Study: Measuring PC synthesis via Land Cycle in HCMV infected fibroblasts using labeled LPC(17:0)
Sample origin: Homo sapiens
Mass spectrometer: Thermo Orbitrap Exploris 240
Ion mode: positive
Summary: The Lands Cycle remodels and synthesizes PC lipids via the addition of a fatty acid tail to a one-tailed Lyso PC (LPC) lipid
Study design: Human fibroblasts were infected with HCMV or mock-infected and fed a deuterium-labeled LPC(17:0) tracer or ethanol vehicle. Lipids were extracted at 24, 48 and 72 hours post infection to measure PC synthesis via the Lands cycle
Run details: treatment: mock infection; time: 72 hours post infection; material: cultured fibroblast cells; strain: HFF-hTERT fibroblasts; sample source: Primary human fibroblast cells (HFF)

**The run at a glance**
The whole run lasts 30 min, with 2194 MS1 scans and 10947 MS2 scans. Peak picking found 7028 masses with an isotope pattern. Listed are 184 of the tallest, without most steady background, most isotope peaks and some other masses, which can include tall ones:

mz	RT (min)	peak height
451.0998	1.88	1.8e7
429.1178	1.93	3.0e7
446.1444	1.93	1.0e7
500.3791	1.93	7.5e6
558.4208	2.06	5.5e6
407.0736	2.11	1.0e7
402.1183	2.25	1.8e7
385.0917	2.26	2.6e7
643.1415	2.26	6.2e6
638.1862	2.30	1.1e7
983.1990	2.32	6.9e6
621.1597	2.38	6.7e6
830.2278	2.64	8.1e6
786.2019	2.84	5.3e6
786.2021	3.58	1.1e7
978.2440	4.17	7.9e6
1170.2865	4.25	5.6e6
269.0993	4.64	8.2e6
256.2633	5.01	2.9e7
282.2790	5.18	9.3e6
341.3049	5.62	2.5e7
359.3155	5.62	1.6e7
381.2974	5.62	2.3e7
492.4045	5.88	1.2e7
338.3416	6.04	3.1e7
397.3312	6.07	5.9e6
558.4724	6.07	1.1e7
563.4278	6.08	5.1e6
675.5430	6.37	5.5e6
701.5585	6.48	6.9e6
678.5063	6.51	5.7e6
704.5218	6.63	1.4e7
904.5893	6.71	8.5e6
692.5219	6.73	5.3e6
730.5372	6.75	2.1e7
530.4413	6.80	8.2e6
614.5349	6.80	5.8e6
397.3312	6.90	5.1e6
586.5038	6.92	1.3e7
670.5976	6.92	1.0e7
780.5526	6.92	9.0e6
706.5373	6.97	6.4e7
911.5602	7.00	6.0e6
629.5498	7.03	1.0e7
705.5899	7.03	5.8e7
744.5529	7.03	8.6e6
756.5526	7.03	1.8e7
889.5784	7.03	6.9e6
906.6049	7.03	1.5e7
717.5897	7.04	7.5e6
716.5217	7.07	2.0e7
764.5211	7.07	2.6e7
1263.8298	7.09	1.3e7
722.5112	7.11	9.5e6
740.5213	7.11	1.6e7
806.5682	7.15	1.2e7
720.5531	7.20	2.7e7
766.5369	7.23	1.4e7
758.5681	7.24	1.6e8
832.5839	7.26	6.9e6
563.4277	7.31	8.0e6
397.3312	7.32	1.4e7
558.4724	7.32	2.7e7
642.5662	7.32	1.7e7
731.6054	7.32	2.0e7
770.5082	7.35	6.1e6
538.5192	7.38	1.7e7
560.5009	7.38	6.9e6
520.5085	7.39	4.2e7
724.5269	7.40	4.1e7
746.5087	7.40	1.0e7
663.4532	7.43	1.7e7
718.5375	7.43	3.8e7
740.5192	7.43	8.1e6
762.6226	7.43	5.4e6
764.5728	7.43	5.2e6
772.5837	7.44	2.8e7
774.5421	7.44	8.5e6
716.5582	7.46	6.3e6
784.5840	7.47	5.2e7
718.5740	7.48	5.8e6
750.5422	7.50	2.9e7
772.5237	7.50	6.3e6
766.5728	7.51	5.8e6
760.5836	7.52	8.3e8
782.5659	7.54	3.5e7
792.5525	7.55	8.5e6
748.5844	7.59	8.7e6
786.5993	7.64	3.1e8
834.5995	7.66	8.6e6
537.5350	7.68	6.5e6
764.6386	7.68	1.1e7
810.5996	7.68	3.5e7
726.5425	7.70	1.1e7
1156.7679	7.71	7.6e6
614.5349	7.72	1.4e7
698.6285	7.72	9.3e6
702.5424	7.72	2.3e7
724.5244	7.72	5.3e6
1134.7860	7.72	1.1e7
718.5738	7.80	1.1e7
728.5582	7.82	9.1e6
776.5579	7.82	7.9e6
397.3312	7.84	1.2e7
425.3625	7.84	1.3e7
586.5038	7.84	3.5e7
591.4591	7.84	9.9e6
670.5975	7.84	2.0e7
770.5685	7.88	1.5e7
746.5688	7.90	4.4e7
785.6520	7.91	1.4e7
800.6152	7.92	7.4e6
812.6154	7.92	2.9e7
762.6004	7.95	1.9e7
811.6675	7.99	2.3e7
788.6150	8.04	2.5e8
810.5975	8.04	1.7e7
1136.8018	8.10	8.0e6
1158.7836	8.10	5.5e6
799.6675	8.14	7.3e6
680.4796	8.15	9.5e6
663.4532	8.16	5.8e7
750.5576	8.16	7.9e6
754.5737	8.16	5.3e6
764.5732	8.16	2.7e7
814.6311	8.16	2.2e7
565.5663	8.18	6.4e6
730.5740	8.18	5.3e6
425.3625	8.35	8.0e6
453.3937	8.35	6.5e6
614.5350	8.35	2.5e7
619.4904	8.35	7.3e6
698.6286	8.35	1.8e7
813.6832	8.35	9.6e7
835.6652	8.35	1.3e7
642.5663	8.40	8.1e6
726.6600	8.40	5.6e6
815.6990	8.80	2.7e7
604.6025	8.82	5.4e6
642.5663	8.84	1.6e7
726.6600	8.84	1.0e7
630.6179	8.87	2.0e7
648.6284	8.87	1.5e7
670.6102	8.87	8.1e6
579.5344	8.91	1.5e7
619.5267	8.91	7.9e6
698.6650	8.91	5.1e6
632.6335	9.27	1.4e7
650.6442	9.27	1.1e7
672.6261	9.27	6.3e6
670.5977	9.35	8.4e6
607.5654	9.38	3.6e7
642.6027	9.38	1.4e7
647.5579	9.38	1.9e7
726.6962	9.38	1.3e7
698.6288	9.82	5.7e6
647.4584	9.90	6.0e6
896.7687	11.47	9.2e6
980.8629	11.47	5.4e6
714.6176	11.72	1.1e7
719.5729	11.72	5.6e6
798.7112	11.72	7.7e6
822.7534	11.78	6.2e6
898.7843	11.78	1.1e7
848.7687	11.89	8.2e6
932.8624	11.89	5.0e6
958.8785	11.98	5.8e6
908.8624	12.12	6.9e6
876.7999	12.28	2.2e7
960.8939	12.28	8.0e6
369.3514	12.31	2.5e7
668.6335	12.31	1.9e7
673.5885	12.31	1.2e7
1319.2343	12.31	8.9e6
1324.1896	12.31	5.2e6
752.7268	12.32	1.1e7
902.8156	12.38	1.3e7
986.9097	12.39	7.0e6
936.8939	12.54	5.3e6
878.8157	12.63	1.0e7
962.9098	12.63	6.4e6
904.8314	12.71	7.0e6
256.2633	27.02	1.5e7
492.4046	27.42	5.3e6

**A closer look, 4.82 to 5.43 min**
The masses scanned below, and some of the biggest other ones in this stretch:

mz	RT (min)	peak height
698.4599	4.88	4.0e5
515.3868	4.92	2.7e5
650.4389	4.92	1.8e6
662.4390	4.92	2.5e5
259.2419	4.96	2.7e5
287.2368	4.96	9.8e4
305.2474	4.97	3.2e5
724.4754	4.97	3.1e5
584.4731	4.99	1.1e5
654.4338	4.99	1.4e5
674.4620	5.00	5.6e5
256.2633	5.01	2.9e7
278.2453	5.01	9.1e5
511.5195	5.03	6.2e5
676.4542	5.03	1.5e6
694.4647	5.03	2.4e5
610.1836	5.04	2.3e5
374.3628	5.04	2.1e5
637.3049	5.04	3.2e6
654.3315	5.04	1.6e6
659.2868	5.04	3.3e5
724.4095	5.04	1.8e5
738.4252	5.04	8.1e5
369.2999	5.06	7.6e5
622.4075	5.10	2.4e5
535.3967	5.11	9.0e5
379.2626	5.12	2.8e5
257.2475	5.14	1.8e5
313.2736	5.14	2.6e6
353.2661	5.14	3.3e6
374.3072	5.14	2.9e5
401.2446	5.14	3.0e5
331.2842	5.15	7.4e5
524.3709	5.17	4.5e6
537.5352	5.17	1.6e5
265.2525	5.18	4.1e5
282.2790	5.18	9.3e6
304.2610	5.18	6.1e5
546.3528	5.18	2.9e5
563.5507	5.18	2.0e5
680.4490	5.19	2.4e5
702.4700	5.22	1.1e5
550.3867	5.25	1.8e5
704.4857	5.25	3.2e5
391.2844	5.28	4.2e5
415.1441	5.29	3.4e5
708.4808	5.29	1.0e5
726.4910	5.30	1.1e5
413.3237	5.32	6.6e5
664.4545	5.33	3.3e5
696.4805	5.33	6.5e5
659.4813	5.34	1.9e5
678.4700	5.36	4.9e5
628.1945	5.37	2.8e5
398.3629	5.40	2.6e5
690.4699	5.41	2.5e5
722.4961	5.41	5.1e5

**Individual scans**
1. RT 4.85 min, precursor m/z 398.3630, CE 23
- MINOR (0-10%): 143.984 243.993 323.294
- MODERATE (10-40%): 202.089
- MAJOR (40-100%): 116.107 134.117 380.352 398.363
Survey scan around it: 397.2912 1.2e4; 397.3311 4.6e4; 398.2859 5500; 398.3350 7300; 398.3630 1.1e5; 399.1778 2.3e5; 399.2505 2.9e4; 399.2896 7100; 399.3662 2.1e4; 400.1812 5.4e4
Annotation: A weak lead: FA 18:1 amide of diisopropanolamine, C24H47NO3, [M+H]+.
Fragment ions: m/z 116.107 C6H14NO+; m/z 134.117 C6H16NO2+; m/z 323.294 C21H39O2+ (loss of C3H9NO); m/z 380.352 C24H46NO2+ (loss of H2O); m/z 398.363 C24H48NO3+ (precursor)

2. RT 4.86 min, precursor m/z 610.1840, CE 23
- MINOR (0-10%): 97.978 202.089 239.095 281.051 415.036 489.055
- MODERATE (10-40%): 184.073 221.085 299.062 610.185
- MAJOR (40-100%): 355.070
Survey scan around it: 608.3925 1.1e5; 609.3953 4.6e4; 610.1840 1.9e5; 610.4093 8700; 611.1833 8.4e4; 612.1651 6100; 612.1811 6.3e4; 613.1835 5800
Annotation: Likely siloxane background ion.

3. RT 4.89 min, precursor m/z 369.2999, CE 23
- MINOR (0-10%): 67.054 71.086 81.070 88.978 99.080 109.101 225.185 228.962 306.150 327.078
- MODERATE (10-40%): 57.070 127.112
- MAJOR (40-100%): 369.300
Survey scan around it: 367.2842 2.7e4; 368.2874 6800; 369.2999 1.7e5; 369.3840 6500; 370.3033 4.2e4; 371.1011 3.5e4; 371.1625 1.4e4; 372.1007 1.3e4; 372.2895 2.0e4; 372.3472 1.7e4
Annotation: Ion formula probably C22H41O4+.
Fragment ions: m/z 57.070 C4H9+; m/z 67.054 C5H7+; m/z 81.070 C6H9+; m/z 99.080 C6H11O+; m/z 109.101 C8H13+; m/z 127.112 C8H15O+; m/z 225.185 C14H25O2+ (loss of C8H16O2); m/z 369.300 C22H41O4+ (precursor)

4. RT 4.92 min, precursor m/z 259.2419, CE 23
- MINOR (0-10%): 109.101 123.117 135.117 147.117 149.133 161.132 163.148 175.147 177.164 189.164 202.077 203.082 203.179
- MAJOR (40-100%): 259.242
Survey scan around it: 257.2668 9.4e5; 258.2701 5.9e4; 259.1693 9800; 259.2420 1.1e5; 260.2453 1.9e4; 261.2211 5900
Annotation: Composition C19H31+; not identified further.
Fragment ions: m/z 109.101 C8H13+ (loss of C11H18); m/z 123.117 C9H15+ (loss of C10H16); m/z 135.117 C10H15+ (loss of C9H16); m/z 147.117 C11H15+ (loss of C8H16); m/z 149.133 C11H17+ (loss of C8H14); m/z 161.132 C12H17+ (loss of C7H14); m/z 163.148 C12H19+ (loss of C7H12); m/z 175.147 C13H19+ (loss of C6H12); m/z 177.164 C13H21+ (loss of C6H10); m/z 189.164 C14H21+ (loss of C5H10); m/z 203.179 C15H23+ (loss of C4H8); m/z 259.242 C19H31+ (precursor)

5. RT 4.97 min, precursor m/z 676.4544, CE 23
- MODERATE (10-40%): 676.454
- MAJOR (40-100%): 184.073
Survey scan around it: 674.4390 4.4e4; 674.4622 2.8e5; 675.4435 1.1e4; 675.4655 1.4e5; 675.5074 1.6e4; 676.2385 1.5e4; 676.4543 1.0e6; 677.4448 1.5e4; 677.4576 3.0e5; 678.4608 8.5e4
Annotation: Composition C35H67NO9P+; not identified further. A better scan would help confirm this.
Fragment ions: m/z 184.073 C5H15NO4P+; m/z 676.454 C35H67NO9P+ (precursor)

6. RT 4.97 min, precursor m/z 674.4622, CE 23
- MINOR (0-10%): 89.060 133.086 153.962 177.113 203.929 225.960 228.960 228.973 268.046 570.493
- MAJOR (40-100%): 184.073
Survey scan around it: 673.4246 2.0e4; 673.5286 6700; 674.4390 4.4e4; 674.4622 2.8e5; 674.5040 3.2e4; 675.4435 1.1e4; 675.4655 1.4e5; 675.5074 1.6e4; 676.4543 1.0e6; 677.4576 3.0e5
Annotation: No confident formula. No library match.

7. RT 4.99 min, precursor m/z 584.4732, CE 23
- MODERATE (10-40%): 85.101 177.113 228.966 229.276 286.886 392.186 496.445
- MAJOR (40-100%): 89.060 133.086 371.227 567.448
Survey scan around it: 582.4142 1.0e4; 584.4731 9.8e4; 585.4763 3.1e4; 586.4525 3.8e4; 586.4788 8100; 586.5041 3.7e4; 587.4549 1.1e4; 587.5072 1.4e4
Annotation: [M+NH4]+ of C30H62O9; a weak lead is CCCCCCCCCCCCCCOCCOCCOCCOCCOCCOCCOCCOCCO or something close to it.
Fragment ions: m/z 85.101 C6H13+; m/z 89.060 C4H9O2+; m/z 133.086 C6H13O3+; m/z 177.113 C8H17O4+; m/z 371.227 C16H35O9+; m/z 567.448 C30H63O9+ (loss of NH3)

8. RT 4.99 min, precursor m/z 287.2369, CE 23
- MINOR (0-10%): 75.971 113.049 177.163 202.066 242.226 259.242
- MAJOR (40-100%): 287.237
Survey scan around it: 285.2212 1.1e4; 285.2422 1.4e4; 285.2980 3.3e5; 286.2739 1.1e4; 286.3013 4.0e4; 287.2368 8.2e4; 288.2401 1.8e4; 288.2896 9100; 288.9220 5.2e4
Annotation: Ion formula probably C20H31O+.

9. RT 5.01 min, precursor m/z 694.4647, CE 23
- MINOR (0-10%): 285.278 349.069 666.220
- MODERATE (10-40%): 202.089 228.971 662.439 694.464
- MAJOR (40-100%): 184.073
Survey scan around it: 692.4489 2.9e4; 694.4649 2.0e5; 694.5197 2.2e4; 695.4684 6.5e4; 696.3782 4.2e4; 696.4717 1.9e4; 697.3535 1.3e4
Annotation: A weak lead: PS 29:0, C35H68NO10P, [M+H]+.
Fragment ions: m/z 184.073 C5H15NO4P+; m/z 285.278 C18H37O2+; m/z 349.069 C13H18O9P+; m/z 662.439 C34H65NO9P+ (loss of CH4O); m/z 694.464 C35H69NO10P+ (precursor)

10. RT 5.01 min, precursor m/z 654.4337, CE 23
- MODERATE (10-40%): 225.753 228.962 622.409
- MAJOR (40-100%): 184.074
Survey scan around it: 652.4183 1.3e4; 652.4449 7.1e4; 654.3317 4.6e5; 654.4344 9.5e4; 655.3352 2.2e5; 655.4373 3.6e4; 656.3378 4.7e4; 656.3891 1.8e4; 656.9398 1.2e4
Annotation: Ion formula probably C32H65NO10P+. Another ion of the same compound would help confirm this. The spectrum may be mixed.
Fragment ions: m/z 184.074 C5H15NO4P+; m/z 622.409 C31H61NO9P+ (loss of CH4O)

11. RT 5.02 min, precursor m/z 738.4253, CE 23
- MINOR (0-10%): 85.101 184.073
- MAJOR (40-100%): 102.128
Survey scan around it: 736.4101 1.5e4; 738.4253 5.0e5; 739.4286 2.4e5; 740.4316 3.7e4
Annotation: No confident formula. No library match.

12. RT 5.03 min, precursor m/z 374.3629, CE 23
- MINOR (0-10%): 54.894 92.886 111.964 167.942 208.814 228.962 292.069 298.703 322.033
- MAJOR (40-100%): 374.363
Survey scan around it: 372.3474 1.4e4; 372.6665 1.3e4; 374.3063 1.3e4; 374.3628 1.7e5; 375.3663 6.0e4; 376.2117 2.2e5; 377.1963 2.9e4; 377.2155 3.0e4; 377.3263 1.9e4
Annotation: Ion formula probably C22H48NO3+. A better scan would help confirm this.

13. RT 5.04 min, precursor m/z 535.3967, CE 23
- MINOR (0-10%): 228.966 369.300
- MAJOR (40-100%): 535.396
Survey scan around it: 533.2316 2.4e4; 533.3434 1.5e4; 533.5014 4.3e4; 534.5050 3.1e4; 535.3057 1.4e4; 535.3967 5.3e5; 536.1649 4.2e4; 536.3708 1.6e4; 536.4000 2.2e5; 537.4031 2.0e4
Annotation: Ion formula probably C30H56NaO6+. Another ion of the same compound would help confirm this.
Fragment ions: m/z 369.300 C22H41O4+ (loss of C8H15NaO2); m/z 535.396 C30H56NaO6+ (precursor)

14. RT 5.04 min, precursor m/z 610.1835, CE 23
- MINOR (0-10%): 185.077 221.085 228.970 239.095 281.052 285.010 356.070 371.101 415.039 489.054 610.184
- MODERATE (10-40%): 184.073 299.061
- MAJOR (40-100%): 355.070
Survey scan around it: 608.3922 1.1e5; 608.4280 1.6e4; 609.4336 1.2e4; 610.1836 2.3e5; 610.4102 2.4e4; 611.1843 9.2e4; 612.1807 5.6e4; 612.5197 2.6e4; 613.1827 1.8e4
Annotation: Likely siloxane background ion.

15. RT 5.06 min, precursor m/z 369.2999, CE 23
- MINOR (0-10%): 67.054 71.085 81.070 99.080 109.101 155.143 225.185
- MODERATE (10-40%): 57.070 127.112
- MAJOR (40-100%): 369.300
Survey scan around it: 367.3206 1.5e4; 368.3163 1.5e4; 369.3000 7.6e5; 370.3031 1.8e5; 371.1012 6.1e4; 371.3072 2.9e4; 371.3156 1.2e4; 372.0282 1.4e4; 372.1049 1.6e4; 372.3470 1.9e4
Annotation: Ion formula probably C22H41O4+.
Fragment ions: m/z 57.070 C4H9+; m/z 71.085 C5H11+; m/z 81.070 C6H9+; m/z 99.080 C6H11O+; m/z 109.101 C8H13+; m/z 127.112 C8H15O+; m/z 155.143 C10H19O+; m/z 369.300 C22H41O4+ (precursor)

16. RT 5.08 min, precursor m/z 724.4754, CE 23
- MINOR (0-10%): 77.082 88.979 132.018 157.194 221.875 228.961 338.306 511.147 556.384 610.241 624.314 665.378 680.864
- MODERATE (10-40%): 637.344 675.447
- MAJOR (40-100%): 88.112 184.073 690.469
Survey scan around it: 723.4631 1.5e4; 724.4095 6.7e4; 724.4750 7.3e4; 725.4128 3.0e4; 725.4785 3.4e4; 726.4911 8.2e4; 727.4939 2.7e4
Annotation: Ranked ion formulas (unconfirmed): C36H71NO11P+, score 0.68. Under C36H71NO11P+: assigned ions: 556.384 C30H54NO8+, 338.306 C21H40NO2+, 184.073 C5H15NO4P+, 88.112 C5H14N+. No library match.

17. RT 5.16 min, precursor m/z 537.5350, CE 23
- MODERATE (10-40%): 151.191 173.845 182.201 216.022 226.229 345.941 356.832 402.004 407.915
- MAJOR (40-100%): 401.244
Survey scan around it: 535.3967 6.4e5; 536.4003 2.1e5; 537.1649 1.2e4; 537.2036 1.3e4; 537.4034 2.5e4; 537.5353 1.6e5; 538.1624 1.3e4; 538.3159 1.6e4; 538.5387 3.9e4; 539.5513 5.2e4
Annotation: Composition C34H69N2O2+; not identified further. A better scan would help confirm this.

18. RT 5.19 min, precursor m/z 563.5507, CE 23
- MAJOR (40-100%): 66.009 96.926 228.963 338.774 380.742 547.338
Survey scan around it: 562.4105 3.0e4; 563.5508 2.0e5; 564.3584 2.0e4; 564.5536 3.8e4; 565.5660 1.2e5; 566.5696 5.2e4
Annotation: Likely inorganic or metal-containing ion.

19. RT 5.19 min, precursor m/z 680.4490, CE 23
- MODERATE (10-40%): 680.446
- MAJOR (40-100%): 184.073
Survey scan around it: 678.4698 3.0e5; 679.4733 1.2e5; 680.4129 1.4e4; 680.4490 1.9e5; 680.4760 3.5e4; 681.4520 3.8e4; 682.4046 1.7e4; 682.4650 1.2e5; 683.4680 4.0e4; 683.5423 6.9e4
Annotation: Probably PS 28:0, C34H66NO10P, as [M+H]+.
Fragment ions: m/z 184.073 C5H15NO4P+; m/z 680.446 C34H67NO10P+ (precursor)

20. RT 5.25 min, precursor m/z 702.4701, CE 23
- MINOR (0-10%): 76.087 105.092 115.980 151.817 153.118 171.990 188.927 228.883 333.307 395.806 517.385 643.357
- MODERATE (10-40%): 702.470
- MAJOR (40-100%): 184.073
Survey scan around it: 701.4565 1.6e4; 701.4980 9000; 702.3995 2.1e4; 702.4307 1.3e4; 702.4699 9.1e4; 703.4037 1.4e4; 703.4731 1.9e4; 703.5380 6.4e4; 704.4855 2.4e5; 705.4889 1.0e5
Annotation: Ion formula probably C37H69NO9P+.
Fragment ions: m/z 184.073 C5H15NO4P+; m/z 702.470 C37H69NO9P+ (precursor)

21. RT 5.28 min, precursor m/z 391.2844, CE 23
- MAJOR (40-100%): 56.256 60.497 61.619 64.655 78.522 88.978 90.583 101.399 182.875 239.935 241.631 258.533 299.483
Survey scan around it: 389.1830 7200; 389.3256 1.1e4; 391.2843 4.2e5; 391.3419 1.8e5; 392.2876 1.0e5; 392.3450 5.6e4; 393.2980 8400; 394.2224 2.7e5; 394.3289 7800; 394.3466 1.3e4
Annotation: Composition C24H39O4+; not identified further. A better scan would help confirm this. Some main peaks are unassigned, so the spectrum may be mixed.

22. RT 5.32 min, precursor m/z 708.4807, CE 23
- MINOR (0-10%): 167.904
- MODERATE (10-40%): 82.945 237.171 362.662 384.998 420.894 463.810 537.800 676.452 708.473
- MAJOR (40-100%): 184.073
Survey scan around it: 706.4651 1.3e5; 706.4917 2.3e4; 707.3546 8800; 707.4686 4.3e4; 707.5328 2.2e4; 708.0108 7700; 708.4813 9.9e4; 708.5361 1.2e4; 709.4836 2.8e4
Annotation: Probably PC 28:1;O2, C36H71NO10P, as [M]+.
Fragment ions: m/z 184.073 C5H15NO4P+; m/z 237.171 C14H23NO2+•; m/z 708.473 C36H71NO10P+ (precursor)

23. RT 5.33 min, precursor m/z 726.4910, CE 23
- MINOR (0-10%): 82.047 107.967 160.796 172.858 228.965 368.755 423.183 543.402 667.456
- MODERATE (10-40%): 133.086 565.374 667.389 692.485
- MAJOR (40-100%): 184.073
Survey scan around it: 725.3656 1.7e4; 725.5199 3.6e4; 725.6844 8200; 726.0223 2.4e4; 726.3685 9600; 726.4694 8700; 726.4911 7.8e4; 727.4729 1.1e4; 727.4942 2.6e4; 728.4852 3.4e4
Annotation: Ion formula probably C36H73NO11P+. Another ion of the same compound would help confirm this.
Fragment ions: m/z 133.086 C6H13O3+; m/z 184.073 C5H15NO4P+; m/z 543.402 C27H60O8P+ (loss of C9H13NO3); m/z 667.456 C34H68O10P+ (loss of C2H5NO)

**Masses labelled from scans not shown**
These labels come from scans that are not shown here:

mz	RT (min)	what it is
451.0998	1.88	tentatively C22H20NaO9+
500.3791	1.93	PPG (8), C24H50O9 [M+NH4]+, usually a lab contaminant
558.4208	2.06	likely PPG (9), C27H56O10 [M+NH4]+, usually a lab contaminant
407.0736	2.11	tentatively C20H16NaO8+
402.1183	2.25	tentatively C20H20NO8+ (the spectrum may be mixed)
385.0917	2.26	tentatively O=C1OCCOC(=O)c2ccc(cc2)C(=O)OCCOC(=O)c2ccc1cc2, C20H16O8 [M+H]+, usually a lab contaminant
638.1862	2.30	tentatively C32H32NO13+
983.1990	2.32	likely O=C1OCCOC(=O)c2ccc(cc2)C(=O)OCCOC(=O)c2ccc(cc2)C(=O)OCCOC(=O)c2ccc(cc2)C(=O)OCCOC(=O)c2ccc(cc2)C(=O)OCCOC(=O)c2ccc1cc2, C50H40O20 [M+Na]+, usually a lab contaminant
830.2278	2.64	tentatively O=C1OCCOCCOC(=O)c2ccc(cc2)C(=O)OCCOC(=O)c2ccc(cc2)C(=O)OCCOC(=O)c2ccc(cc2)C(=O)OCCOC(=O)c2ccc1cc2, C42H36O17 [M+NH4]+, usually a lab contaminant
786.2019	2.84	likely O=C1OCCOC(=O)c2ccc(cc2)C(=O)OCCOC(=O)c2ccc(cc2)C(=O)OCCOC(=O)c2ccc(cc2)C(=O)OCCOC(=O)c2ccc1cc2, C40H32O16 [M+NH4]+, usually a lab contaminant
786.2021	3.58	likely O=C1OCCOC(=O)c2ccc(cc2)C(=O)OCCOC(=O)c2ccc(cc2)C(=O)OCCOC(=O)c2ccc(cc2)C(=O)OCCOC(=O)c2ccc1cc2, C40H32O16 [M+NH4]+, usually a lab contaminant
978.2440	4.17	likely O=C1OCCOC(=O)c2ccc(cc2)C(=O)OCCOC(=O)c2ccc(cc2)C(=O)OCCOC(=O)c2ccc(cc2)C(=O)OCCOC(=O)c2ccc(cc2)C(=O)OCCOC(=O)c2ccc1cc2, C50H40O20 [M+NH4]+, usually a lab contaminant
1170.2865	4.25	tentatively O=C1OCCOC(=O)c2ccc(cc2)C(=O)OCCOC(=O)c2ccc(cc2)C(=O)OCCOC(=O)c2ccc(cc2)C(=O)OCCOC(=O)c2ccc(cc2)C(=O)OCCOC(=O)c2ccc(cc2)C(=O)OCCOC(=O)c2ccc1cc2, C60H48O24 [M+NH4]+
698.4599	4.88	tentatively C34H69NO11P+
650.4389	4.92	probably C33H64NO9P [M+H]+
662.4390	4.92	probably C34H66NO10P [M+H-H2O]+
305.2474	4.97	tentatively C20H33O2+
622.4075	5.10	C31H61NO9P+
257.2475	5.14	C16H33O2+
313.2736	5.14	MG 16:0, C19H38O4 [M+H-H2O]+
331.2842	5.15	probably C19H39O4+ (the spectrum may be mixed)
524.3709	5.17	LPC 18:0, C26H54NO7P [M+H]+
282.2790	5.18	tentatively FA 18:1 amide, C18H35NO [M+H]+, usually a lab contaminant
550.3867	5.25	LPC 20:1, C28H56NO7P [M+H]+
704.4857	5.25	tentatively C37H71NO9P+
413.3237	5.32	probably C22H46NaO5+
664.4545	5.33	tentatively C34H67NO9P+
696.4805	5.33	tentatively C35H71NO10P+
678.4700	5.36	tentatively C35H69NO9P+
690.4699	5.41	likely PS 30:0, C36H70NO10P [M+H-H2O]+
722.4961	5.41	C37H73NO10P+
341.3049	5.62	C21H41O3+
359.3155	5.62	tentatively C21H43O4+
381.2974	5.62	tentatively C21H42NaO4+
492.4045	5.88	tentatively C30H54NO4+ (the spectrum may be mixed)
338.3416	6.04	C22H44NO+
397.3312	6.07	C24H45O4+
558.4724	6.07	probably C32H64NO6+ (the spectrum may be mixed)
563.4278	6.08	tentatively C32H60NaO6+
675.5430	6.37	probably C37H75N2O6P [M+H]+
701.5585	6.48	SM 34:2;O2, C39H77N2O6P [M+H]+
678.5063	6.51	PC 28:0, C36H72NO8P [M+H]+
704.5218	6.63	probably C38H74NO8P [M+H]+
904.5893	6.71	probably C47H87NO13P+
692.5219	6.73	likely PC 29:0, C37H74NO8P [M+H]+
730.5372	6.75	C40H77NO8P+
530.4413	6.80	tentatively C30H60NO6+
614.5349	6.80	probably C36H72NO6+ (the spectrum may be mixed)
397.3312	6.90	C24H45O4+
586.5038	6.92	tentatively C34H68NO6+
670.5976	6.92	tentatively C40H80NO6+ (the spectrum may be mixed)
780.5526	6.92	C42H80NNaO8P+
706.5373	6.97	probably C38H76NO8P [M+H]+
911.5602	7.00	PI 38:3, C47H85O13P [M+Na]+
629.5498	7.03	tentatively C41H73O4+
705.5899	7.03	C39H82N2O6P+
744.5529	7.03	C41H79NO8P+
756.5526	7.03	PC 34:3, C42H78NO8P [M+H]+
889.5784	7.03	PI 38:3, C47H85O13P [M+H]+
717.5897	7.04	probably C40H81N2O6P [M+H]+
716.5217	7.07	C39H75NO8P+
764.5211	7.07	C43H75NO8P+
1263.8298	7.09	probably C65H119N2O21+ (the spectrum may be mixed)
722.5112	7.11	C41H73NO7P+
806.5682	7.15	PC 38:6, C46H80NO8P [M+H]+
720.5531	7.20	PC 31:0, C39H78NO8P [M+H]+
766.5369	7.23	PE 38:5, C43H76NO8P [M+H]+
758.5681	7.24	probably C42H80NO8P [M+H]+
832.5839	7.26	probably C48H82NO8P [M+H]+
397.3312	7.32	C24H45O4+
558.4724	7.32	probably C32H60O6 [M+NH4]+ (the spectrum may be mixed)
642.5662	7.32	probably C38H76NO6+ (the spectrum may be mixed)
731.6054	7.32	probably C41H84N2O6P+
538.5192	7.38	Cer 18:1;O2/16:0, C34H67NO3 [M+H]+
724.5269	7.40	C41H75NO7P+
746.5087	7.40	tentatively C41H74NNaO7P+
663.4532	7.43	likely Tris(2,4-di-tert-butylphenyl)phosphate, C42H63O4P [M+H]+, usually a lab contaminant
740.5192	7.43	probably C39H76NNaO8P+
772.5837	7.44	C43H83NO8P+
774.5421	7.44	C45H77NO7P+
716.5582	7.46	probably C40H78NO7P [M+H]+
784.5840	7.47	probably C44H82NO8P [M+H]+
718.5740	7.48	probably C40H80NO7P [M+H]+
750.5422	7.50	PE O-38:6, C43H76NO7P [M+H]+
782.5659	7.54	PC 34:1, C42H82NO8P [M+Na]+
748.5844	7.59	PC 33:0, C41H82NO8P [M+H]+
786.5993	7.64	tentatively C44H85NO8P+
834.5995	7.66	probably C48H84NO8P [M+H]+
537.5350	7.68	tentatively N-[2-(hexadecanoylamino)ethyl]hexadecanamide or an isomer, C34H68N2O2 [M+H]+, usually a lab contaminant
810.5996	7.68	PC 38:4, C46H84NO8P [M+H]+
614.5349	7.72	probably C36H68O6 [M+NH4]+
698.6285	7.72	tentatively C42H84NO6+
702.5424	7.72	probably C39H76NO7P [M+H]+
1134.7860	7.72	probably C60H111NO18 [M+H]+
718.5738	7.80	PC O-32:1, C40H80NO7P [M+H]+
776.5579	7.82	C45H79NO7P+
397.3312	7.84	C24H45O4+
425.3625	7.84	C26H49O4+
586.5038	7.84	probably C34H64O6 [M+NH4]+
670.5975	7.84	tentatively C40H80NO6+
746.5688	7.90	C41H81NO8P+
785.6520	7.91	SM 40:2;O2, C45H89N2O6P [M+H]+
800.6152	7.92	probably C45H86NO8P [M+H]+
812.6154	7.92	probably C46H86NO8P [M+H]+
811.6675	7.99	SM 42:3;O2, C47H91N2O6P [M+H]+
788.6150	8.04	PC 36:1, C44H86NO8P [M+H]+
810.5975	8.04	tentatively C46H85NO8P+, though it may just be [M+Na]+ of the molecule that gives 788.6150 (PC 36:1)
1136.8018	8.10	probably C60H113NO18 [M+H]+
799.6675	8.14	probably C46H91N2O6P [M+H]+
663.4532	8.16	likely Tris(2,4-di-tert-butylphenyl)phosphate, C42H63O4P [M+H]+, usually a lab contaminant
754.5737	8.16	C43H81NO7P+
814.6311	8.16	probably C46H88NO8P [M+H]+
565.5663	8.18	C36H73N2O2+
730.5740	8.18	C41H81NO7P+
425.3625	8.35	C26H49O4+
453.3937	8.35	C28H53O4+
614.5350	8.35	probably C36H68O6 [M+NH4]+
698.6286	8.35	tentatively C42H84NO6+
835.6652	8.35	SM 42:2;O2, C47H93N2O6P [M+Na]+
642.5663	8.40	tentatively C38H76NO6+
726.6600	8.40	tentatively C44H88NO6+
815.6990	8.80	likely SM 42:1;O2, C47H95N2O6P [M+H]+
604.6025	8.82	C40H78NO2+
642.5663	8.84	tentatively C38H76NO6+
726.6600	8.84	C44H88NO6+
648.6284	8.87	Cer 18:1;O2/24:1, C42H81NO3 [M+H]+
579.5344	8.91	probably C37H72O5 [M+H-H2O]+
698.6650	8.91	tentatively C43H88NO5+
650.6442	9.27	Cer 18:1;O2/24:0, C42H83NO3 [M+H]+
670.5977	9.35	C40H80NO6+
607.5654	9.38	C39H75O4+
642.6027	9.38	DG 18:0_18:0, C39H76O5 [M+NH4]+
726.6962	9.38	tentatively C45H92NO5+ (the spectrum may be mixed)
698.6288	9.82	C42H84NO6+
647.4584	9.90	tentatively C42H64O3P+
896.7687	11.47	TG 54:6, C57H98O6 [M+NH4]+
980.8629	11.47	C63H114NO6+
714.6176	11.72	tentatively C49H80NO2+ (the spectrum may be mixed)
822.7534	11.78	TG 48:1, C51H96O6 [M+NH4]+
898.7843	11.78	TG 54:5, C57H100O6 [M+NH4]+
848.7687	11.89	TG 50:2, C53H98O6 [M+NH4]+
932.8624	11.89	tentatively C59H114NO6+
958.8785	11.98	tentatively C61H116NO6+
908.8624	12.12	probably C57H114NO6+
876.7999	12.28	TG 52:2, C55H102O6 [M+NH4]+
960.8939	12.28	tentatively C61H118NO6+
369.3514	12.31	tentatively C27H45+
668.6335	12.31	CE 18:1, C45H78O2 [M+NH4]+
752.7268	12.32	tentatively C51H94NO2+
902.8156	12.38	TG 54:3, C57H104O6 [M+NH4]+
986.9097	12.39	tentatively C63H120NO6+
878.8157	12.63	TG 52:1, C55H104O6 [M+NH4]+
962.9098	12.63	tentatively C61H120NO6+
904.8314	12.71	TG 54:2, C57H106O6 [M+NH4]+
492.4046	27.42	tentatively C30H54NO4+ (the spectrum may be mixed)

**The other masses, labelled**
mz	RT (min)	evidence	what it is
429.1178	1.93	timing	probably [M+H]+ of the molecule that gives 451.0998 (tentatively C22H20O9)
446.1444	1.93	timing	probably [M+NH4]+ of the molecule that gives 451.0998 (tentatively C22H20O9)
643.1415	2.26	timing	probably [M+Na]+ of the molecule that gives 638.1862 (tentatively C32H28O13)
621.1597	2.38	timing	probably [M+H]+ of the molecule that gives 638.1862 (tentatively C32H28O13)
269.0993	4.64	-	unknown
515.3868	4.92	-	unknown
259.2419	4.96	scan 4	C19H31+
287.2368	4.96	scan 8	tentatively C20H31O+
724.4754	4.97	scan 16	unknown
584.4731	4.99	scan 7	tentatively CCCCCCCCCCCCCCOCCOCCOCCOCCOCCOCCOCCOCCO or an isomer, C30H62O9 [M+NH4]+, usually a lab contaminant
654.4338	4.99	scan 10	tentatively C32H65NO10P+ (the spectrum may be mixed)
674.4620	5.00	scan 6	unknown
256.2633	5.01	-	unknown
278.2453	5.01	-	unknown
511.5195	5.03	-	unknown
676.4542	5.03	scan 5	probably C35H67NO9P+
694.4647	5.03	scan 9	tentatively PS 29:0, C35H68NO10P [M+H]+
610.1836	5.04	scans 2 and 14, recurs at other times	probably a siloxane background ion (perhaps background, or a peak's tail)
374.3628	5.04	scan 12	tentatively C22H48NO3+
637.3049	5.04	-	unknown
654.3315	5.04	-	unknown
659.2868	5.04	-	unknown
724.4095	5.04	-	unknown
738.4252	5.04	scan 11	unknown
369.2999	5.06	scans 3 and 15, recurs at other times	tentatively C22H41O4+ (perhaps background, or a peak's tail)
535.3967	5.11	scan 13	tentatively C30H56NaO6+
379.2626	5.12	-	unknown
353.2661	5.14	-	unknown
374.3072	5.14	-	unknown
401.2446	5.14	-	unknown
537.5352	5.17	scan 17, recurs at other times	probably C34H69N2O2+ (perhaps background, or a peak's tail)
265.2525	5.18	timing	probably [M+H-NH3]+ of the molecule that gives 282.2790 (tentatively FA 18:1 amide), usually a lab contaminant
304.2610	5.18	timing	probably [M+Na]+ of the molecule that gives 282.2790 (tentatively FA 18:1 amide), usually a lab contaminant
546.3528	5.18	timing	probably [M+Na]+ of the molecule that gives 524.3709 (LPC 18:0)
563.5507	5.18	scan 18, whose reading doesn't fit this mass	unknown
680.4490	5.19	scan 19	likely PS 28:0, C34H66NO10P [M+H]+
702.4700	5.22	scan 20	tentatively C37H69NO9P+
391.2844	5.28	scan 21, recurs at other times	probably C24H39O4+ (the spectrum may be mixed) (perhaps background, or a peak's tail)
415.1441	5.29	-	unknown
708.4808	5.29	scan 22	likely PC 28:1;O2, C36H71NO10P [M]+
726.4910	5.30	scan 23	tentatively C36H73NO11P+
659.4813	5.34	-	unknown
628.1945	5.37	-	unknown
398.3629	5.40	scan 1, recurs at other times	tentatively FA 18:1 amide of diisopropanolamine, C24H47NO3 [M+H]+, usually a lab contaminant (perhaps background, or a peak's tail)
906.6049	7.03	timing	probably [M+NH4]+ of the molecule that gives 889.5784 (PI 38:3)
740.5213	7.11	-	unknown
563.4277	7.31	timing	probably [M+Na]+ of the molecule that gives 558.4724 (C32H60O6)
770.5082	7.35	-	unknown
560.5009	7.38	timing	probably [M+Na]+ of the molecule that gives 538.5192 (Cer 18:1;O2/16:0)
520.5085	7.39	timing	probably [M+H-H2O]+ of the molecule that gives 538.5192 (Cer 18:1;O2/16:0)
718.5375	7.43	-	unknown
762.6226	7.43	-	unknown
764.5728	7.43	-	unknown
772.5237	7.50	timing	probably [M+Na]+ of the molecule that gives 750.5422 (PE O-38:6)
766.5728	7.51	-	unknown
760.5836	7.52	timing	probably [M+H]+ of the molecule that gives 782.5659 (PC 34:1)
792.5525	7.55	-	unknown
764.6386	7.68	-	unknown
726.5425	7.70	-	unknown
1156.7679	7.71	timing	probably [M+Na]+ of the molecule that gives 1134.7860 (C60H111NO18)
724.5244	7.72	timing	probably [M+Na]+ of the molecule that gives 702.5424 (C39H76NO7P)
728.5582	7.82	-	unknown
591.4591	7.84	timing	probably [M+Na]+ of the molecule that gives 586.5038 (C34H64O6)
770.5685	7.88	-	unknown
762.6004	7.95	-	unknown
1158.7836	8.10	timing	probably [M+Na]+ of the molecule that gives 1136.8018 (C60H113NO18)
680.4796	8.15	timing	probably [M+NH4]+ of the molecule that gives 663.4532 (likely Tris(2,4-di-tert-butylphenyl)phosphate), usually a lab contaminant
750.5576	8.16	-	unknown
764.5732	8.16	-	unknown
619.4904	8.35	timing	probably [M+Na]+ of the molecule that gives 614.5350 (C36H68O6)
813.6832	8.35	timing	probably [M+H]+ of the molecule that gives 835.6652 (SM 42:2;O2)
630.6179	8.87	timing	probably [M+H-H2O]+ of the molecule that gives 648.6284 (Cer 18:1;O2/24:1)
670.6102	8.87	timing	probably [M+Na]+ of the molecule that gives 648.6284 (Cer 18:1;O2/24:1)
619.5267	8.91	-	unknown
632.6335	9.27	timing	probably [M+H-H2O]+ of the molecule that gives 650.6442 (Cer 18:1;O2/24:0)
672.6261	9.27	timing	probably [M+Na]+ of the molecule that gives 650.6442 (Cer 18:1;O2/24:0)
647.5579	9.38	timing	probably [M+Na]+ of the molecule that gives 642.6027 (DG 18:0_18:0)
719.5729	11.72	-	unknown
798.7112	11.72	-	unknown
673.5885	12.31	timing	probably [M+Na]+ of the molecule that gives 668.6335 (CE 18:1)
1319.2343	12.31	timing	probably [2M+NH4]+ of the molecule that gives 668.6335 (CE 18:1)
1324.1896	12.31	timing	probably [2M+Na]+ of the molecule that gives 668.6335 (CE 18:1)
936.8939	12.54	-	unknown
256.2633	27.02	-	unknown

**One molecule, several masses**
- At 1.88 min, 3 masses probably come from one molecule, C22H20O9: 451.0998 [M+Na]+, 429.1178 [M+H]+ and 446.1444 [M+NH4]+.
- At 2.30 min, 3 masses probably come from one molecule, C32H28O13: 638.1862 [M+NH4]+, 621.1597 [M+H]+ and 643.1415 [M+Na]+.
- At 5.17 min, 2 masses probably come from one molecule, LPC 18:0 (C26H54NO7P): 524.3709 [M+H]+ and 546.3528 [M+Na]+.
- At 5.18 min, 3 masses probably come from one molecule, tentatively FA 18:1 amide (C18H35NO), usually a lab contaminant: 282.2790 [M+H]+, 304.2610 [M+Na]+ and 265.2525 [M+H-NH3]+.
- At 7.03 min, 2 masses probably come from one molecule, PI 38:3 (C47H85O13P): 889.5784 [M+H]+ and 906.6049 [M+NH4]+.
- At 7.32 min, 2 masses probably come from one molecule, C32H60O6: 558.4724 [M+NH4]+ and 563.4277 [M+Na]+.
- At 7.38 min, 3 masses probably come from one molecule, Cer 18:1;O2/16:0 (C34H67NO3): 538.5192 [M+H]+, 560.5009 [M+Na]+ and 520.5085 [M+H-H2O]+.
- At 7.50 min, 2 masses probably come from one molecule, PE O-38:6 (C43H76NO7P): 750.5422 [M+H]+ and 772.5237 [M+Na]+.
- At 7.54 min, 2 masses probably come from one molecule, PC 34:1 (C42H82NO8P): 782.5659 [M+Na]+ and 760.5836 [M+H]+.
- At 7.72 min, 2 masses probably come from one molecule, C39H76NO7P: 702.5424 [M+H]+ and 724.5244 [M+Na]+.
- At 7.72 min, 2 masses probably come from one molecule, C60H111NO18: 1134.7860 [M+H]+ and 1156.7679 [M+Na]+.
- At 7.84 min, 2 masses probably come from one molecule, C34H64O6: 586.5038 [M+NH4]+ and 591.4591 [M+Na]+.
- At 8.10 min, 2 masses probably come from one molecule, C60H113NO18: 1136.8018 [M+H]+ and 1158.7836 [M+Na]+.
- At 8.16 min, 2 masses probably come from one molecule, likely Tris(2,4-di-tert-butylphenyl)phosphate (C42H63O4P), usually a lab contaminant: 663.4532 [M+H]+ and 680.4796 [M+NH4]+.
- At 8.35 min, 2 masses probably come from one molecule, SM 42:2;O2 (C47H93N2O6P): 835.6652 [M+Na]+ and 813.6832 [M+H]+.
- At 8.35 min, 2 masses probably come from one molecule, C36H68O6: 614.5350 [M+NH4]+ and 619.4904 [M+Na]+.
- At 8.87 min, 3 masses probably come from one molecule, Cer 18:1;O2/24:1 (C42H81NO3): 648.6284 [M+H]+, 670.6102 [M+Na]+ and 630.6179 [M+H-H2O]+.
- At 9.27 min, 3 masses probably come from one molecule, Cer 18:1;O2/24:0 (C42H83NO3): 650.6442 [M+H]+, 672.6261 [M+Na]+ and 632.6335 [M+H-H2O]+.
- At 9.38 min, 2 masses probably come from one molecule, DG 18:0_18:0 (C39H76O5): 642.6027 [M+NH4]+ and 647.5579 [M+Na]+.
- At 12.31 min, 4 masses probably come from one molecule, CE 18:1 (C45H78O2): 668.6335 [M+NH4]+, 673.5885 [M+Na]+, 1324.1896 [2M+Na]+ and 1319.2343 [2M+NH4]+.